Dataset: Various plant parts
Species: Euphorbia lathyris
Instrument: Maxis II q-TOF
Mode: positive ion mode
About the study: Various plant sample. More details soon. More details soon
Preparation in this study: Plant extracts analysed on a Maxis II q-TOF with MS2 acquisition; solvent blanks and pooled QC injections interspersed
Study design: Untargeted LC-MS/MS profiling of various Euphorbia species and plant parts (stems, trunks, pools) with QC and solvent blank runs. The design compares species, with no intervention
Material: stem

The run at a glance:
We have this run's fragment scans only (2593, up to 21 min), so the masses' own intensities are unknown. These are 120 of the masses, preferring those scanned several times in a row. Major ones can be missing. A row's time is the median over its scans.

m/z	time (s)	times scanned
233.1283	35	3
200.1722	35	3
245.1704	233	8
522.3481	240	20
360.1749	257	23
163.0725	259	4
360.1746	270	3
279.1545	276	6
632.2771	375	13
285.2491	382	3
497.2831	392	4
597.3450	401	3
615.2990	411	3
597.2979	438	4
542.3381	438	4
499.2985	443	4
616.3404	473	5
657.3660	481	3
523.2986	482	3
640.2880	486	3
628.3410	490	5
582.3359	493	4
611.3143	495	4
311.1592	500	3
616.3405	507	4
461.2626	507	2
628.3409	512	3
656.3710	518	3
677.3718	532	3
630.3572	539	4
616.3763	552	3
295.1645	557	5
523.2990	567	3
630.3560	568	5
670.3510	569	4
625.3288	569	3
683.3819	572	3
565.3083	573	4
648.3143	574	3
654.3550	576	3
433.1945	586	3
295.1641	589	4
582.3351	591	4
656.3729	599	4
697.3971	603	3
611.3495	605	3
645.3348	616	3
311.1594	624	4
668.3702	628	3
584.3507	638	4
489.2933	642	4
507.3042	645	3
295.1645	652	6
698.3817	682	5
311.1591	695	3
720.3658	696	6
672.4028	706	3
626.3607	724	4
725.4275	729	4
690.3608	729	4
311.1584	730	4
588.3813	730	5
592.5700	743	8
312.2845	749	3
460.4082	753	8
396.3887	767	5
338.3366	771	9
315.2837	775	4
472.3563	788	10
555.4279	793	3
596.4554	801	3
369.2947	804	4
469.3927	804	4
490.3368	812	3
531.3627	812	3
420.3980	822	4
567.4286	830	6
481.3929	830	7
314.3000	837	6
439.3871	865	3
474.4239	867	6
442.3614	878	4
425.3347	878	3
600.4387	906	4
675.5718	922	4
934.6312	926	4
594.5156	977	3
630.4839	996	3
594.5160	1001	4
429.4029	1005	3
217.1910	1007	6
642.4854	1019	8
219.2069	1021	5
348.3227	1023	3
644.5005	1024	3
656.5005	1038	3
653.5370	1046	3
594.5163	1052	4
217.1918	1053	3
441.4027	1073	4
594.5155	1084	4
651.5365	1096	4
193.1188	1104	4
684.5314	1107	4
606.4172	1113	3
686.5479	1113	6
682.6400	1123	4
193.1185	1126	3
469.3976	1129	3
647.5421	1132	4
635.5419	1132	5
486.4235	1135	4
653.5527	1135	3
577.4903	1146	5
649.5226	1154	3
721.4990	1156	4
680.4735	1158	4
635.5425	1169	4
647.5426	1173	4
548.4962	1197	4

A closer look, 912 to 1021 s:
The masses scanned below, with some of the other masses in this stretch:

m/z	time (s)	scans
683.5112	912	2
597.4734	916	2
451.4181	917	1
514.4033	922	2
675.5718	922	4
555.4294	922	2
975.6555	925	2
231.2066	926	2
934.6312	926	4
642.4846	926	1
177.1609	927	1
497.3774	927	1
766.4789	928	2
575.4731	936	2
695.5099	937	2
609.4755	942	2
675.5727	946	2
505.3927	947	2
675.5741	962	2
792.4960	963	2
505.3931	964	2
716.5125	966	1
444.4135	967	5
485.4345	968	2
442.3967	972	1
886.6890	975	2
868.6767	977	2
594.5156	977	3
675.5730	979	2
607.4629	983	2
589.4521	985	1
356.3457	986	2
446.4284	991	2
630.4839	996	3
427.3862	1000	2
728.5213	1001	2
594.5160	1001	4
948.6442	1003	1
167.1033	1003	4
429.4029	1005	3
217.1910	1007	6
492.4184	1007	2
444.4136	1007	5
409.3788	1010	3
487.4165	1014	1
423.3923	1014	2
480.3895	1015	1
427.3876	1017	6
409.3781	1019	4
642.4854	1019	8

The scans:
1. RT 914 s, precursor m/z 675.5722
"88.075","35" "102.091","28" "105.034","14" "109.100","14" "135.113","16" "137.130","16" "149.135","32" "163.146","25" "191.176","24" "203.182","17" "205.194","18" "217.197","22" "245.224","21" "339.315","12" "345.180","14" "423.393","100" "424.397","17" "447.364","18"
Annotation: Low-mass fragments fit 88.075 C4H10NO+.

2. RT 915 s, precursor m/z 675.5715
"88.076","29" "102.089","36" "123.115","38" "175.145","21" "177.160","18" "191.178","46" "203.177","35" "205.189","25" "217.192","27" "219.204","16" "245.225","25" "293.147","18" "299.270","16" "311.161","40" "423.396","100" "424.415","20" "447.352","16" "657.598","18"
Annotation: Low-mass fragments fit 88.076 C4H10NO+.

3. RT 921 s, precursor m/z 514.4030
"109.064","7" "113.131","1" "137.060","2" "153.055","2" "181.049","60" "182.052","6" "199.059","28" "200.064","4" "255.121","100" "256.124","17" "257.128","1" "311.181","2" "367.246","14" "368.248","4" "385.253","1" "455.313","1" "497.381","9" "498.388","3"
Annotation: Likely formula C29H52O6 ([M+NH4]+, ion C29H56NO6+). (p = 0.83). Likely class: Fatty Acyls.
Peak formulas, by exact mass:
497.381: C29H53O6+ (NH3 lost)
255.121: C13H19O5+
199.059: C9H11O5+
181.049: C9H9O4+
109.064: C7H9O+

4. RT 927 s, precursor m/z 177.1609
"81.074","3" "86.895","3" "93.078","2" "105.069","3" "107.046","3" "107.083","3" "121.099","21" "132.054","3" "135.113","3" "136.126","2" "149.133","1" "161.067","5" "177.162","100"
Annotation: Precursor loses C3H6 to 135.113, C4H8 to 121.099.

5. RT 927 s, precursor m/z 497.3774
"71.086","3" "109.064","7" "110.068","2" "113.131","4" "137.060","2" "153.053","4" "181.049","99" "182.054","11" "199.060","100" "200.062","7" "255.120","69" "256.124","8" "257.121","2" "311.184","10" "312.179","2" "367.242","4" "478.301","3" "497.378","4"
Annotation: Best ion formula, uncertain: C29H53O6+. This scan alone may not settle the call. (p = 0.52).
Peak formulas, by exact mass:
497.378: precursor
311.184: C17H27O5+
255.120: C13H19O5+
199.060: C9H11O5+
181.049: C9H9O4+
153.053: C8H9O3+
109.064: C7H9O+

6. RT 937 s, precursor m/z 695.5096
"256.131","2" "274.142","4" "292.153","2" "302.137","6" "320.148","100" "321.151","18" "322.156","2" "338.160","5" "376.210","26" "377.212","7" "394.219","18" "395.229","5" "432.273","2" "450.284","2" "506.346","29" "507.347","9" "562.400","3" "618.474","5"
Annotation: Ranked ion formulas (unconfirmed): C40H71O9+, score 0.15.

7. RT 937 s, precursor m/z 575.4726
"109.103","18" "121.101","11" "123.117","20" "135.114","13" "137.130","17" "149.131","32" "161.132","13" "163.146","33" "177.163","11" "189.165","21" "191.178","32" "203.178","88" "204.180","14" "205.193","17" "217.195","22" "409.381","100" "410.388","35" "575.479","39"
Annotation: Low-mass fragments fit 109.103 C8H13+.

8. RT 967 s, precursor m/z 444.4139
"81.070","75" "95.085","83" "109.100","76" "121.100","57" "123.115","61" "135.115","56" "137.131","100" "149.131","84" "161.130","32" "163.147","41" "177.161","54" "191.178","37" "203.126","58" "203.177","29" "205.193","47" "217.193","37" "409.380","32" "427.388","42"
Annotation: Ion formula C30H54NO+; adduct and structure open. (p = 1.00). Likely class: Prenol lipids.
Peak formulas, by exact mass:
427.388: C30H51O+ (NH3 lost)
409.380: C30H49+ (H2O + NH3 lost)
217.193: C16H25+
205.193: C15H25+
203.177: C15H23+
191.178: C14H23+
177.161: C13H21+
163.147: C12H19+
161.130: C12H17+
149.131: C11H17+
137.131: C10H17+
135.115: C10H15+
123.115: C9H15+
121.100: C9H13+
109.100: C8H13+
95.085: C7H11+
81.070: C6H9+
Structure candidates, most likely first:
2,3-Oxidosqualene, CC(C)=CCCC(C)=CCCC(C)=CCCC=C(C)CCC=C(C)CCC1OC1(C)C as [M+NH4]+, p=0.26
CC(C)=CCCC(C)(O)C1CCC2(C)C1CCC1C3(C)CCC(N)C(C)(C)C3CCC12C as [M+H]+, p=0.04
something else, p=0.70

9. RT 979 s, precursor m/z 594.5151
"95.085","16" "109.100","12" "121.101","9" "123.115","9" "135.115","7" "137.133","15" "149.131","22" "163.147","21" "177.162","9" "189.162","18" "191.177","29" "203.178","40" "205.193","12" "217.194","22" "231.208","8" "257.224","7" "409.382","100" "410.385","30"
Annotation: Low-mass fragments fit 137.133 C10H17+.

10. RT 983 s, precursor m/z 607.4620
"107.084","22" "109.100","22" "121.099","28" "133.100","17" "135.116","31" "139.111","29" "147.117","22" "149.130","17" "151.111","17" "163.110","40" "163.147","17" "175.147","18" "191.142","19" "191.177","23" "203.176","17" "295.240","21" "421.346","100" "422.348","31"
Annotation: Unassigned.

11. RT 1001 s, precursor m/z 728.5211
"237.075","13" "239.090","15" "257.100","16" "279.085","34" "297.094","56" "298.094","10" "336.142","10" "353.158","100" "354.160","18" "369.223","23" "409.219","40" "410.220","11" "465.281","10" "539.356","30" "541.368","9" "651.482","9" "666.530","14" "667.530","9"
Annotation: Ranked ion formulas (unconfirmed): C40H75NO8P+, score 0.42.

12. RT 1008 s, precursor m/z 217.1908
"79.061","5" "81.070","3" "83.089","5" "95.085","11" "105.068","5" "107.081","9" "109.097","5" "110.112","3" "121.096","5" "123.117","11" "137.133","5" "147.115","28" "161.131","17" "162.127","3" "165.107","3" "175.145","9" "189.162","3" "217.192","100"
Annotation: Low-mass fragments fit 137.133 C10H17+, 123.117 C9H15+.

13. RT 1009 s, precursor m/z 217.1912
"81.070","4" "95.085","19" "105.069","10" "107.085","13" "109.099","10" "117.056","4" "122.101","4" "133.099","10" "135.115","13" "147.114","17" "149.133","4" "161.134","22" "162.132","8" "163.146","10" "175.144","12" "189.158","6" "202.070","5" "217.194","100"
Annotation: Precursor loses C2H4 to 189.158, C3H6 to 175.144.

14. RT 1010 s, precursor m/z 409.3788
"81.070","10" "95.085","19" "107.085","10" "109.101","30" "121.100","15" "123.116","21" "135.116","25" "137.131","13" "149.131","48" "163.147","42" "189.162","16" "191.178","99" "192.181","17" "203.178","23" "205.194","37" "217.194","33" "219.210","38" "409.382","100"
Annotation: Ion formula C30H49+; adduct and structure open. This scan alone may not settle the call. (p = 0.98).
Peak formulas, by exact mass:
409.382: precursor
219.210: C16H27+
217.194: C16H25+
205.194: C15H25+
203.178: C15H23+
191.178: C14H23+
189.162: C14H21+
163.147: C12H19+
149.131: C11H17+
137.131: C10H17+
135.116: C10H15+
123.116: C9H15+
121.100: C9H13+
109.101: C8H13+
107.085: C8H11+
95.085: C7H11+
81.070: C6H9+

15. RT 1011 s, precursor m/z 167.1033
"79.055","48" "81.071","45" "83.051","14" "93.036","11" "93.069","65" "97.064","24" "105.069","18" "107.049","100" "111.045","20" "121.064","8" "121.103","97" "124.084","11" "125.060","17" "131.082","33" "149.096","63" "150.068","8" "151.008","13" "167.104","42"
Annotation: Precursor loses 2 H2O to 131.082.

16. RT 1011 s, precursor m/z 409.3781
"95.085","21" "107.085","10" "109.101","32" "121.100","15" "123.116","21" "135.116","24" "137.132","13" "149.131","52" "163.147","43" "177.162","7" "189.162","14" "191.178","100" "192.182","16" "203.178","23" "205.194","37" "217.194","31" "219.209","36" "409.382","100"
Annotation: Ion formula C30H49+; adduct and structure open. This scan alone may not settle the call. (p = 0.97).
Peak formulas, by exact mass:
409.382: precursor
219.209: C16H27+
217.194: C16H25+
205.194: C15H25+
203.178: C15H23+
191.178: C14H23+
189.162: C14H21+
177.162: C13H21+
163.147: C12H19+
149.131: C11H17+
137.132: C10H17+
135.116: C10H15+
123.116: C9H15+
121.100: C9H13+
109.101: C8H13+
107.085: C8H11+
95.085: C7H11+
Structure candidates, most likely first:
Germanicol, CC1(C)C=C2C3CCC4C5(C)CCC(O)C(C)(C)C5CCC4(C)C3(C)CCC2(C)CC1 as [M+H-H2O]+, p=0.09
hopenol B, C=C(C)C1CCC2(C)C1CCC1(C)C2CCC2C3(C)CCC(O)C(C)(C)C3CCC21C as [M+H-H2O]+, p=0.04
3-Epilupeol, C=C(C)C1CCC2(C)CCC3(C)C(CCC4C5(C)CCC(O)C(C)(C)C5CCC43C)C12 as [M+H-H2O]+, p=0.04
Dammarenediol II, CC(C)=CCCC(C)(O)C1CCC2(C)C1CCC1C3(C)CCC(O)C(C)(C)C3CCC12C as [M+H-2H2O]+, p=0.03
C=CCC1CCC2(C)C1CCC1(C)C2CCC2C3(C)CCC(O)C(C)(C)C3CCC21C as [M+H-H2O]+, p=0.03
something else, p=0.77

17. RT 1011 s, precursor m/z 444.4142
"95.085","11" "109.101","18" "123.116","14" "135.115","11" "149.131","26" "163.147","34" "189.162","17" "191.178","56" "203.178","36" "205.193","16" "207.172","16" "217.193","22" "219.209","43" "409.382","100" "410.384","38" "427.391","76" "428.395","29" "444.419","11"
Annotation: Best ion formula, uncertain: C30H54NO+. Another ion of the same compound would help confirm this. (p = 0.89).
Peak formulas, by exact mass:
444.419: precursor
427.391: C30H51O+ (NH3 lost)
409.382: C30H49+ (H2O + NH3 lost)
219.209: C16H27+
217.193: C16H25+
207.172: C14H23O+
205.193: C15H25+
203.178: C15H23+
191.178: C14H23+
189.162: C14H21+
163.147: C12H19+
149.131: C11H17+
135.115: C10H15+
123.116: C9H15+
109.101: C8H13+
95.085: C7H11+

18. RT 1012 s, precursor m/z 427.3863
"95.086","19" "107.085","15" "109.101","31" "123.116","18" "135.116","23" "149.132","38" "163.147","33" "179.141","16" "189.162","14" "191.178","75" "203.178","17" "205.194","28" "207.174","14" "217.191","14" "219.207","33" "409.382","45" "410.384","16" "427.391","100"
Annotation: Ranked ion formulas (unconfirmed): C25H51N2O3+, score 0.32.

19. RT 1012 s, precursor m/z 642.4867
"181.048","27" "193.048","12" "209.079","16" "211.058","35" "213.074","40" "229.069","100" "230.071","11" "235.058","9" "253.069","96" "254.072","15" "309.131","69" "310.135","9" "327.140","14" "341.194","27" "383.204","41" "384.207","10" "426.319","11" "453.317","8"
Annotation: Likely formula C36H64O8 ([M+NH4]+, ion C36H68NO8+). This scan alone may not settle the call. (p = 0.73).
Peak formulas, by exact mass:
453.317: C26H45O6+
426.319: C24H44NO5+
341.194: C18H29O6+
309.131: C16H21O6+
253.069: C12H13O6+
235.058: C12H11O5+
229.069: C10H13O6+
213.074: C10H13O5+
211.058: C10H11O5+
209.079: C11H13O4+
193.048: C10H9O4+
181.048: C9H9O4+

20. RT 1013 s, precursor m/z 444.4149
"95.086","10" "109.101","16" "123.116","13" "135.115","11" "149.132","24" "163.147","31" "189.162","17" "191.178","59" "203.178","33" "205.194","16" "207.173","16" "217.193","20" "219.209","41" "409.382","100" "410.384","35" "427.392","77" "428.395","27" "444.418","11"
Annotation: Best ion formula, uncertain: C30H54NO+. Another ion of the same compound would help confirm this. (p = 0.83).
Peak formulas, by exact mass:
444.418: precursor
427.392: C30H51O+ (NH3 lost)
409.382: C30H49+ (H2O + NH3 lost)
219.209: C16H27+
217.193: C16H25+
207.173: C14H23O+
205.194: C15H25+
203.178: C15H23+
191.178: C14H23+
189.162: C14H21+
163.147: C12H19+
149.132: C11H17+
135.115: C10H15+
123.116: C9H15+
109.101: C8H13+
95.086: C7H11+

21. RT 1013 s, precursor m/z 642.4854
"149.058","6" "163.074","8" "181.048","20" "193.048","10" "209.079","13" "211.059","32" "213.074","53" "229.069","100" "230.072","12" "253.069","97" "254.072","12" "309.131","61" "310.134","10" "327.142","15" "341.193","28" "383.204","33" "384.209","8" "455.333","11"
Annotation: Likely formula C36H64O8 ([M+NH4]+, ion C36H68NO8+). This scan alone may not settle the call. (p = 0.73).
Peak formulas, by exact mass:
455.333: C26H47O6+
341.193: C18H29O6+
327.142: C16H23O7+
309.131: C16H21O6+
253.069: C12H13O6+
229.069: C10H13O6+
213.074: C10H13O5+
211.059: C10H11O5+
209.079: C11H13O4+
193.048: C10H9O4+
181.048: C9H9O4+
163.074: C10H11O2+
149.058: C9H9O2+

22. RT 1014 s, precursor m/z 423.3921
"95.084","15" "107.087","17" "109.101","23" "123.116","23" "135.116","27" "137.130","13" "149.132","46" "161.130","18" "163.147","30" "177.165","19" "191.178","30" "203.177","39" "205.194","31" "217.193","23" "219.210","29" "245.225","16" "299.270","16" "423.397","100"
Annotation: Ranked ion formulas (unconfirmed): C26H51N2O2+, score 0.19. Low-mass fragments fit 107.087 C8H11+.

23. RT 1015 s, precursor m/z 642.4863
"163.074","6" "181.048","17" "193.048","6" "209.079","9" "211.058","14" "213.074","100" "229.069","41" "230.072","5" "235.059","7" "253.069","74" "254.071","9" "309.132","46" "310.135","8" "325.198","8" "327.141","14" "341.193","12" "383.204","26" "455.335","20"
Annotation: Likely formula C36H64O8 ([M+NH4]+, ion C36H68NO8+). (p = 0.80).
Peak formulas, by exact mass:
455.335: C26H47O6+
327.141: C16H23O7+
309.132: C16H21O6+
253.069: C12H13O6+
235.059: C12H11O5+
229.069: C10H13O6+
213.074: C10H13O5+
211.058: C10H11O5+
209.079: C11H13O4+
193.048: C10H9O4+
181.048: C9H9O4+
163.074: C10H11O2+

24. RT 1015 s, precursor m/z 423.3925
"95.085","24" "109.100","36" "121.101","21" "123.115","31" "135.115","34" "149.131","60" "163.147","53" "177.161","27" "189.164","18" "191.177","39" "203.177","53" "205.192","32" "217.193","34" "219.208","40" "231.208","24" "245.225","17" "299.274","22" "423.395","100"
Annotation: Ranked ion formulas (unconfirmed): C26H51N2O2+, score 0.27.

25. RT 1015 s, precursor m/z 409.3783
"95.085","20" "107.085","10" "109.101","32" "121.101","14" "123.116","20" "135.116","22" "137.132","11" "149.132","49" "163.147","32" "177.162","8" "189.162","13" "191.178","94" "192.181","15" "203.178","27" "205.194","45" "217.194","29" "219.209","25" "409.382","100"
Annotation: Ion formula C30H49+; adduct and structure open. This scan alone may not settle the call. (p = 0.92).
Peak formulas, by exact mass:
409.382: precursor
219.209: C16H27+
217.194: C16H25+
205.194: C15H25+
203.178: C15H23+
191.178: C14H23+
189.162: C14H21+
177.162: C13H21+
163.147: C12H19+
149.132: C11H17+
137.132: C10H17+
135.116: C10H15+
123.116: C9H15+
121.101: C9H13+
109.101: C8H13+
107.085: C8H11+
95.085: C7H11+
Structure candidates, most likely first:
Germanicol, CC1(C)C=C2C3CCC4C5(C)CCC(O)C(C)(C)C5CCC4(C)C3(C)CCC2(C)CC1 as [M+H-H2O]+, p=0.08
hopenol B, C=C(C)C1CCC2(C)C1CCC1(C)C2CCC2C3(C)CCC(O)C(C)(C)C3CCC21C as [M+H-H2O]+, p=0.04
3-Epilupeol, C=C(C)C1CCC2(C)CCC3(C)C(CCC4C5(C)CCC(O)C(C)(C)C5CCC43C)C12 as [M+H-H2O]+, p=0.03
Dammarenediol II, CC(C)=CCCC(C)(O)C1CCC2(C)C1CCC1C3(C)CCC(O)C(C)(C)C3CCC12C as [M+H-2H2O]+, p=0.03
C=CCC1CCC2(C)C1CCC1(C)C2CCC2C3(C)CCC(O)C(C)(C)C3CCC21C as [M+H-H2O]+, p=0.03
something else, p=0.79

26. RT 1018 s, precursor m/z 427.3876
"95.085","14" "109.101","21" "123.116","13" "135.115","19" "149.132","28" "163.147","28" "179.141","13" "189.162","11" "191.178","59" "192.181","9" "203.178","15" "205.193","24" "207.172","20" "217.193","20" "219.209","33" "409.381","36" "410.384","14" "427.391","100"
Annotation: Precursor ion composition C25H51N2O3+; no structure assigned.
Peak formulas, by exact mass:
427.391: precursor
409.381: C25H49N2O2+ (H2O lost)
217.193: C16H25+
205.193: C15H25+
203.178: C15H23+
191.178: C14H23+
189.162: C14H21+
179.141: C12H19O+
163.147: C12H19+
149.132: C11H17+
135.115: C10H15+
123.116: C9H15+
109.101: C8H13+
95.085: C7H11+

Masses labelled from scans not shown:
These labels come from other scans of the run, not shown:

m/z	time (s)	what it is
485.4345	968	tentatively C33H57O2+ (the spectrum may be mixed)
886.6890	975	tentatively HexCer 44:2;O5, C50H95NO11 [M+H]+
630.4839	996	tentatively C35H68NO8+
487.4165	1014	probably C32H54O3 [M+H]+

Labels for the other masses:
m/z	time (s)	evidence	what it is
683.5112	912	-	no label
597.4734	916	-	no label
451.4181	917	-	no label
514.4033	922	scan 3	probably C29H52O6 [M+NH4]+
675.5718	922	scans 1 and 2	no label
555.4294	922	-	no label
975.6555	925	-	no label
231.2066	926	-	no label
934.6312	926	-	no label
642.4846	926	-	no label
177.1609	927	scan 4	no label
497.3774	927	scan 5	tentatively C29H53O6+
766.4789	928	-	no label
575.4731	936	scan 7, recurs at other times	no label (perhaps background, or a peak's tail)
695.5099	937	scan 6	no label
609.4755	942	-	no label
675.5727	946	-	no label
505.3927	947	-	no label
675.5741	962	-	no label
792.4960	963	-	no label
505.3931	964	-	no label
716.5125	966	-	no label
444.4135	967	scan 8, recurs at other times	C30H54NO+ (perhaps background, or a peak's tail)
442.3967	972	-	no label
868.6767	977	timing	probably [M+H-H2O]+ of the molecule that gives 886.6890 (tentatively HexCer 44:2;O5)
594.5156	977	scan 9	no label
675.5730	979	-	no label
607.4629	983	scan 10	no label
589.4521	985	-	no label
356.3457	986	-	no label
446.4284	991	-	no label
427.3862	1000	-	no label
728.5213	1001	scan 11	no label
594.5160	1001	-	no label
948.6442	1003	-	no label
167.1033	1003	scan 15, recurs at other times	no label (perhaps background, or a peak's tail)
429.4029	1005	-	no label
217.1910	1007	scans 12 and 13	no label
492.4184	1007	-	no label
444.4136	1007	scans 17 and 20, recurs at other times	tentatively C30H54NO+ (perhaps background, or a peak's tail)
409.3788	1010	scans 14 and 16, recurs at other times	probably C30H49+ (perhaps background, or a peak's tail)
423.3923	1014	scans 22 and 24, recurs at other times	no label (perhaps background, or a peak's tail)
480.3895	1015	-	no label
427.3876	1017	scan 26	C25H51N2O3+
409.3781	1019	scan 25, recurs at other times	probably C30H49+ (perhaps background, or a peak's tail)
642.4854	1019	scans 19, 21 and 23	probably C36H64O8 [M+NH4]+

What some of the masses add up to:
- At 975 s, 2 masses probably come from one molecule, tentatively HexCer 44:2;O5 (C50H95NO11): 886.6890 [M+H]+ and 868.6767 [M+H-H2O]+.